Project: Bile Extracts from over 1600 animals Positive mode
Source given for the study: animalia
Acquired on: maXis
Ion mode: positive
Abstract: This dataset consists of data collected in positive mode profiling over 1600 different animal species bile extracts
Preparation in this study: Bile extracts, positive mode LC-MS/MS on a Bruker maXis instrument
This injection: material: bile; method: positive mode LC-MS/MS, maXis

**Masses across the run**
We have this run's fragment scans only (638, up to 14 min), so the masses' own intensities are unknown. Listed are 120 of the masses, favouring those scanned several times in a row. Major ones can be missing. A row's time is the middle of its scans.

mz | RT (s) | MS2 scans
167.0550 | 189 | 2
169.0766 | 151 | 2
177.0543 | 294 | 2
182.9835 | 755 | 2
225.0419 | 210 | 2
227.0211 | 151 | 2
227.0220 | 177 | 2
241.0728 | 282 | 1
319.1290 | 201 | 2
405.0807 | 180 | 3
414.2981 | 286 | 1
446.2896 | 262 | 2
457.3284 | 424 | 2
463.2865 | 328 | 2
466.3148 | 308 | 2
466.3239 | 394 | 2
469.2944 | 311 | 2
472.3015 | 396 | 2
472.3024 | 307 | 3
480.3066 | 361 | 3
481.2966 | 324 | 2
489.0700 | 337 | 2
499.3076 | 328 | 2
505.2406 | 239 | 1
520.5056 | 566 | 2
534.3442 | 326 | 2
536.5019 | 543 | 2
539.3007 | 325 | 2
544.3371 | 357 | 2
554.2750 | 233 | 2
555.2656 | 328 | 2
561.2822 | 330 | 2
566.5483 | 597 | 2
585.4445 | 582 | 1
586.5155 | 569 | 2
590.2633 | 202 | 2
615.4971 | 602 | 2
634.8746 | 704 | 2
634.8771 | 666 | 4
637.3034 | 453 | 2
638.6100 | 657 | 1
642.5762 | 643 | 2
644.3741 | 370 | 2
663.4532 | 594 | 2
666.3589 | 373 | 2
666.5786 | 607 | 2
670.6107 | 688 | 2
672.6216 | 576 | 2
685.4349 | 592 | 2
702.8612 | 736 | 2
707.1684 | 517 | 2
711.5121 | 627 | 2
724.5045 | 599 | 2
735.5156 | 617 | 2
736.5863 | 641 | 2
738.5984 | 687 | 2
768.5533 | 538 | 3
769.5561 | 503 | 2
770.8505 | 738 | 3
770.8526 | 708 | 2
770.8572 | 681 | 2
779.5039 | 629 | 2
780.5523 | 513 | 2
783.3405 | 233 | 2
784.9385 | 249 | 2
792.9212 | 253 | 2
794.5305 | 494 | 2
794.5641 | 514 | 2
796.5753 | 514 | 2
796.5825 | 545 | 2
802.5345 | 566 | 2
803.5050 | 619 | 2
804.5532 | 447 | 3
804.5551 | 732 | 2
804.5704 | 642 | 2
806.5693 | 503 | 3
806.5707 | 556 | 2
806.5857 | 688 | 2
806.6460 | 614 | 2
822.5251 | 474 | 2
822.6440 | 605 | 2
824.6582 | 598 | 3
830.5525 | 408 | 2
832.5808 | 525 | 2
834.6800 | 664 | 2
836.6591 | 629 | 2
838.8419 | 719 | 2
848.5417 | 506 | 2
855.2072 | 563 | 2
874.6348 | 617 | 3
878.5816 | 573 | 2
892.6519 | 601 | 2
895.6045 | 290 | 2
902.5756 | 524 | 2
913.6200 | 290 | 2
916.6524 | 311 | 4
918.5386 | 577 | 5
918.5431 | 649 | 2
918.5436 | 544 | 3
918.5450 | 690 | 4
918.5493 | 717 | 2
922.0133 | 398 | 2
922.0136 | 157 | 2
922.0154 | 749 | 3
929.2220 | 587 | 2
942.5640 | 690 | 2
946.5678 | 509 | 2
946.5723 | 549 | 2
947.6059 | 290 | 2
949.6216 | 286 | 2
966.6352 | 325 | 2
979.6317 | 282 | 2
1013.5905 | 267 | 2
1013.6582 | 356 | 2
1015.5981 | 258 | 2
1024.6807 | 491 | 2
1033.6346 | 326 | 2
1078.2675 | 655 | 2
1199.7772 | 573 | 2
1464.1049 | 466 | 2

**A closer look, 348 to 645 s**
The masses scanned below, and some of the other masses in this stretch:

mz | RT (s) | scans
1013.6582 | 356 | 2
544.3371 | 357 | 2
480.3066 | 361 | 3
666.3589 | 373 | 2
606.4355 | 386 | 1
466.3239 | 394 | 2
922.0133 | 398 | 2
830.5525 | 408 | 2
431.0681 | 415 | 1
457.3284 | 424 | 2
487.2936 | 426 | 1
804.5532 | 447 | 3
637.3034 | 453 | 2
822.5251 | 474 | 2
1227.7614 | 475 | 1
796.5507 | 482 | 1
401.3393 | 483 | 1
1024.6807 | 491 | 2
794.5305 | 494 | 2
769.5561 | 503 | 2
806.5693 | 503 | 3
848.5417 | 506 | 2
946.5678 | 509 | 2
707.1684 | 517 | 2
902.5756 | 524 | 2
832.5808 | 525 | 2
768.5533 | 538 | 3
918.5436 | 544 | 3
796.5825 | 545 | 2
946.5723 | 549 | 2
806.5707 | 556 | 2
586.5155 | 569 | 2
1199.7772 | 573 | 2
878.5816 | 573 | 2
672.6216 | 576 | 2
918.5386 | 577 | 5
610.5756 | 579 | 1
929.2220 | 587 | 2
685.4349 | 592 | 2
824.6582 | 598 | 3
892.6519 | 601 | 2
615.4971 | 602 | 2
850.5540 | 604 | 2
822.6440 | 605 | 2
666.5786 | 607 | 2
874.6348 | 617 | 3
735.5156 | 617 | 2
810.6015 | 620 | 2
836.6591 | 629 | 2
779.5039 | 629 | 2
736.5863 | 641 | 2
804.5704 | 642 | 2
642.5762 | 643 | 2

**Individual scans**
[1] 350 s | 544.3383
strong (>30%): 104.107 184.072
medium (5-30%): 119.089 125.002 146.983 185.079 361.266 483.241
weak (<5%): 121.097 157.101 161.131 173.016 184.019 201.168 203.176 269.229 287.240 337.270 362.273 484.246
Ion C28H51NO7P+, likely [M+H]+ of C28H50NO7P; structure open. Estimated probability 0.91. Likely class: Glycerophospholipids.

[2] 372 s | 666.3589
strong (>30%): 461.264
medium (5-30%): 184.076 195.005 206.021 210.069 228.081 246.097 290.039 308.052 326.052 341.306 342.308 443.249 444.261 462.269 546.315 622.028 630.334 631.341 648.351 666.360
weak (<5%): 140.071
Ion C29H58NNaO12P+, likely [M+Na]+ of C29H58NO12P; structure open. Estimated probability 0.94.
Chance of each structure for C29H58NO12P [M+Na]+:
- CCCCCCCCCCCCCCCCCC(=O)OCC(O)COP(=O)(O)OCCNCC1(O)OCC(O)C(O)C1O: 0.11
- CCCCCCCCCCCCCCCCCC(=O)OCC(O)COP(=O)(O)OCCNC1OC(CO)C(O)C(O)C1O (in silico): 0.05
- CCCCCCCCCCCCCCCCCC(=O)OC(CO)COP(=O)(O)OCCNCC1(O)OCC(O)C(O)C1O: 0.04
- something else: 0.80

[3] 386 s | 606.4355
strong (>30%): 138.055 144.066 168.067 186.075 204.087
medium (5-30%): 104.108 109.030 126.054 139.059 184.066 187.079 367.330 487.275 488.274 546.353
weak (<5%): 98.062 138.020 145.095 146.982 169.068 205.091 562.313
Best ion formula, uncertain: C35H60NO7+. Estimated probability 0.79.

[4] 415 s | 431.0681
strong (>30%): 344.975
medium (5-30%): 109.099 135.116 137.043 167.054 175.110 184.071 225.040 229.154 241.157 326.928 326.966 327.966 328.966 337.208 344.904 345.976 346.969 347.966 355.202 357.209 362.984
Reads as inorganic or metal-containing ion. Estimated probability 0.80.

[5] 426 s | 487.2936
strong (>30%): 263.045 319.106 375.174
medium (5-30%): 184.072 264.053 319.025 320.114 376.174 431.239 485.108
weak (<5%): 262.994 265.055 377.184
[M+H]+ of C29H43O4P; best candidate, uncertain: CC(C)(C)c1cc2c(c(C(C)(C)C)c1)OP(=O)(O)Oc1c(cc(C(C)(C)C)cc1C(C)(C)C)C2. Estimated probability 0.58. Likely class: Organic phosphoric acids and derivatives.
Chance of each structure for C29H43O4P [M+H]+:
- CC(C)(C)c1cc2c(c(C(C)(C)C)c1)OP(=O)(O)Oc1c(cc(C(C)(C)C)cc1C(C)(C)C)C2: 0.58
- something else: 0.42

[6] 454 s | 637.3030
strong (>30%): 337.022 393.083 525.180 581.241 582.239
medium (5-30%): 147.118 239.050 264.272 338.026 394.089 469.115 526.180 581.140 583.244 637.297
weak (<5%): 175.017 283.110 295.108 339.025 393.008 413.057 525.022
Best ion formula, uncertain: C33H51O8P2+. Estimated probability 0.58.
Chance of each structure for C33H50O8P2 [M+H]+:
- CC(C)(C)c1ccc(OP2(=O)OCC3(CO2)COP(=O)(Oc2ccc(C(C)(C)C)cc2C(C)(C)C)OC3)c(C(C)(C)C)c1: 0.47
- something else: 0.53

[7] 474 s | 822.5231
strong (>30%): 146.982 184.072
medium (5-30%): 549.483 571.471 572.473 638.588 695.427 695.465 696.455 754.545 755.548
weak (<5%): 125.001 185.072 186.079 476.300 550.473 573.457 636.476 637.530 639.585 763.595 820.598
Best ion formula, uncertain: C45H77NO10P+. Estimated probability 0.59. Likely class: Glycerophospholipids.

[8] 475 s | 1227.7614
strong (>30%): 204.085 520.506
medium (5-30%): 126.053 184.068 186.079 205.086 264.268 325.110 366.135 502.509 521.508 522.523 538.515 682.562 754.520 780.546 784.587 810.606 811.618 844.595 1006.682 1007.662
[M+H]+ of C60H110N2O23; a weak lead is CCCCCCCCCCCCCC=CC(O)C(COC1OC(CO)C(OC2OC(COC3OC(CO)C(O)C(O)C3NC(C)=O)C(O)C(OC3OC(CO)C(O)C(O)C3O)C2O)C(O)C1O)NC(=O)CCCCCCCCCCCCCCC or something close to it. Estimated probability 0.52. Likely class: Sphingolipids. A better scan would help confirm this.

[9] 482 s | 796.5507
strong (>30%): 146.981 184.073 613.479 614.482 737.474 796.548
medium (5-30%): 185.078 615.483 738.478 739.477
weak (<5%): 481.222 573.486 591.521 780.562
Best ion formula, uncertain: C42H80NNaO9P+. Estimated probability 0.64.

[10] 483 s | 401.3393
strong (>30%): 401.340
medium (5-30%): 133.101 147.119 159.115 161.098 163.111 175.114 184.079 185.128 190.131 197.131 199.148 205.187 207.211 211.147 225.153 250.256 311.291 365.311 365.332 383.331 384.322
Composition C27H45O2+; not identified further.

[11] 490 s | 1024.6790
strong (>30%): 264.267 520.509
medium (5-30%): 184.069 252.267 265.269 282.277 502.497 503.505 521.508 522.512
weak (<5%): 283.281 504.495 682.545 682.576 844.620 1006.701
Ion C52H98NO18+, likely [M+H]+ of C52H97NO18; structure open. Estimated probability 0.94.

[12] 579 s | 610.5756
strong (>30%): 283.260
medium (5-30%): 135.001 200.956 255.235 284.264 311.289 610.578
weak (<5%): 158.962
Ranked ion formulas (unconfirmed): C38H76NO4+ 0.16.

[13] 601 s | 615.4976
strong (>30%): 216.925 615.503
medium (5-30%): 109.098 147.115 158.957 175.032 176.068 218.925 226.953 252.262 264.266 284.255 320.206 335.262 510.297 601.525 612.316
Best ion formula, uncertain: C37H68NaO5+. A better scan would help confirm this.

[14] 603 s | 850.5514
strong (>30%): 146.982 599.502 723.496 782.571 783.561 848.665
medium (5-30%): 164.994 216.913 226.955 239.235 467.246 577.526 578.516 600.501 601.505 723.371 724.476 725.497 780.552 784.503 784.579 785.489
Best ion formula, uncertain: C45H82NNaO10P+. Another ion of the same compound would help confirm this. Estimated probability 0.50.

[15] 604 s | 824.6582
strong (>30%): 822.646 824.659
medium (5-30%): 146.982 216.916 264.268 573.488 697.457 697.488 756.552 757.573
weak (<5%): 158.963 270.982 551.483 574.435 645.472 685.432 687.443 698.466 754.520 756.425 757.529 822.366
Best ion formula, uncertain: C48H90NO9+.

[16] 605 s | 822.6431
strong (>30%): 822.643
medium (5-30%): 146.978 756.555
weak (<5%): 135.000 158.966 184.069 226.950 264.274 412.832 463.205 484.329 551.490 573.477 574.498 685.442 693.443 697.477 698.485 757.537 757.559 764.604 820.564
Best ion formula, uncertain: C46H89NNaO9+. A better scan would help confirm this.

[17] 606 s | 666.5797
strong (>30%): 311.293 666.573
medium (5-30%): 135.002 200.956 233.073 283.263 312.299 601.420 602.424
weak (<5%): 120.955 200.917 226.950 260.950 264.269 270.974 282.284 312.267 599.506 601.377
Reads as inorganic or metal-containing ion. A better scan would help confirm this. Estimated probability 0.62.

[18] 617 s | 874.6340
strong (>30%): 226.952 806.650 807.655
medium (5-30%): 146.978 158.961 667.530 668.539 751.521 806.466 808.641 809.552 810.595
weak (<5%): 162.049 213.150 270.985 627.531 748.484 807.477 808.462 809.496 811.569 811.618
Best ion formula, uncertain: C49H89NNaO10+. Another ion of the same compound would help confirm this. Estimated probability 0.54.

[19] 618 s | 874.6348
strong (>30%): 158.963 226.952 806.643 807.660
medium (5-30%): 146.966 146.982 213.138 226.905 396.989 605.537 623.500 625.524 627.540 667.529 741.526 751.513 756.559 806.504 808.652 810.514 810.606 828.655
Best ion formula, uncertain: C49H89NNaO10+. Another ion of the same compound would help confirm this. Estimated probability 0.50.

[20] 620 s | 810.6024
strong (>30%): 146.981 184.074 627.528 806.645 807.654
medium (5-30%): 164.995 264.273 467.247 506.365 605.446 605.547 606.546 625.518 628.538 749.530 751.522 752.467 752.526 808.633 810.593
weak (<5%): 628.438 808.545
Best ion formula, uncertain: C46H85NO8P+.

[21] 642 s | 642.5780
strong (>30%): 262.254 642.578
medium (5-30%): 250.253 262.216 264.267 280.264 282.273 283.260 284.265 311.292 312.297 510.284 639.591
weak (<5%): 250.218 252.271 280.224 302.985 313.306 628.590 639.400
Tentatively the lipid Cer 42:5;O2 (C42H75NO3, [M+H]+). A better scan would help confirm this. Estimated probability 0.66.

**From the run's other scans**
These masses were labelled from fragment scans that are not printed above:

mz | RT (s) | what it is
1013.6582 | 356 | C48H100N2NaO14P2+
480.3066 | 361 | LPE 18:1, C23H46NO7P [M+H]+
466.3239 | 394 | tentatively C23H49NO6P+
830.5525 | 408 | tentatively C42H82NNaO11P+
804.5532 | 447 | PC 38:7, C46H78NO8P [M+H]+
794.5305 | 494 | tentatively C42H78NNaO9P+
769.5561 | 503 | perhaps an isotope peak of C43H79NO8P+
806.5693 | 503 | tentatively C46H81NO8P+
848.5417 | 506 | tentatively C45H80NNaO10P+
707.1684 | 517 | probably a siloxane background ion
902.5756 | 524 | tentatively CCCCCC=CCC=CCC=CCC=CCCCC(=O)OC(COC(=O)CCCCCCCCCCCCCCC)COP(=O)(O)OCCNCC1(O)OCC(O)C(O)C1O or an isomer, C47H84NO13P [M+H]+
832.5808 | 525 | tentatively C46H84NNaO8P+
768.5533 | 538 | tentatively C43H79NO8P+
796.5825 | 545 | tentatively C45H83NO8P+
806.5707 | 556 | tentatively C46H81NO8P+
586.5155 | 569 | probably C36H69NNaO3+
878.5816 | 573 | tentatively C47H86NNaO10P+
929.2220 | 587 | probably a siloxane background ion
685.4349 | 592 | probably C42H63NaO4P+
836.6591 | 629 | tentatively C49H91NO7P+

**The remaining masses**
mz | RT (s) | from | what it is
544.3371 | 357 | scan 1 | probably C28H50NO7P [M+H]+
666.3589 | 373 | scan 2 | probably C29H58NO12P [M+Na]+
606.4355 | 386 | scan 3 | tentatively C35H60NO7+
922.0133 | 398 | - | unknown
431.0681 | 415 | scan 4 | probably an inorganic or metal-containing ion
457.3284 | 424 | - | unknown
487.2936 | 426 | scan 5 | tentatively CC(C)(C)c1cc2c(c(C(C)(C)C)c1)OP(=O)(O)Oc1c(cc(C(C)(C)C)cc1C(C)(C)C)C2, C29H43O4P [M+H]+, usually a lab contaminant
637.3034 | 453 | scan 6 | tentatively C33H51O8P2+
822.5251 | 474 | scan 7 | tentatively C45H77NO10P+
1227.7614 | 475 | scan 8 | tentatively CCCCCCCCCCCCCC=CC(O)C(COC1OC(CO)C(OC2OC(COC3OC(CO)C(O)C(O)C3NC(C)=O)C(O)C(OC3OC(CO)C(O)C(O)C3O)C2O)C(O)C1O)NC(=O)CCCCCCCCCCCCCCC or an isomer, C60H110N2O23 [M+H]+
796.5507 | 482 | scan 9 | tentatively C42H80NNaO9P+
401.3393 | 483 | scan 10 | probably C27H45O2+
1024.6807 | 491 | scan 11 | probably C52H97NO18 [M+H]+
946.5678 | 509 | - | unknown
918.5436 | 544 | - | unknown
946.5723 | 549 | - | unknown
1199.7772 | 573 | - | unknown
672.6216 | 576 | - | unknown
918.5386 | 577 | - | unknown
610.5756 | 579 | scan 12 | unknown
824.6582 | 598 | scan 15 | tentatively C48H90NO9+
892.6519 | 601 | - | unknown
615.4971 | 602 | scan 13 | tentatively C37H68NaO5+
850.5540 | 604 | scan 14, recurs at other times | tentatively C45H82NNaO10P+ (perhaps background, or a peak's tail)
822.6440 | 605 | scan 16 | tentatively C46H89NNaO9+
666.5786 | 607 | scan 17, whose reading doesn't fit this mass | unknown
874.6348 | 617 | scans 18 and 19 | tentatively C49H89NNaO10+
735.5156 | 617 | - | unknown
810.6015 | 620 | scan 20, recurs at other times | tentatively C46H85NO8P+ (perhaps background, or a peak's tail)
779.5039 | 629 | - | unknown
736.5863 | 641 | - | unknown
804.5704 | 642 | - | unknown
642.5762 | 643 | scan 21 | tentatively Cer 42:5;O2, C42H75NO3 [M+H]+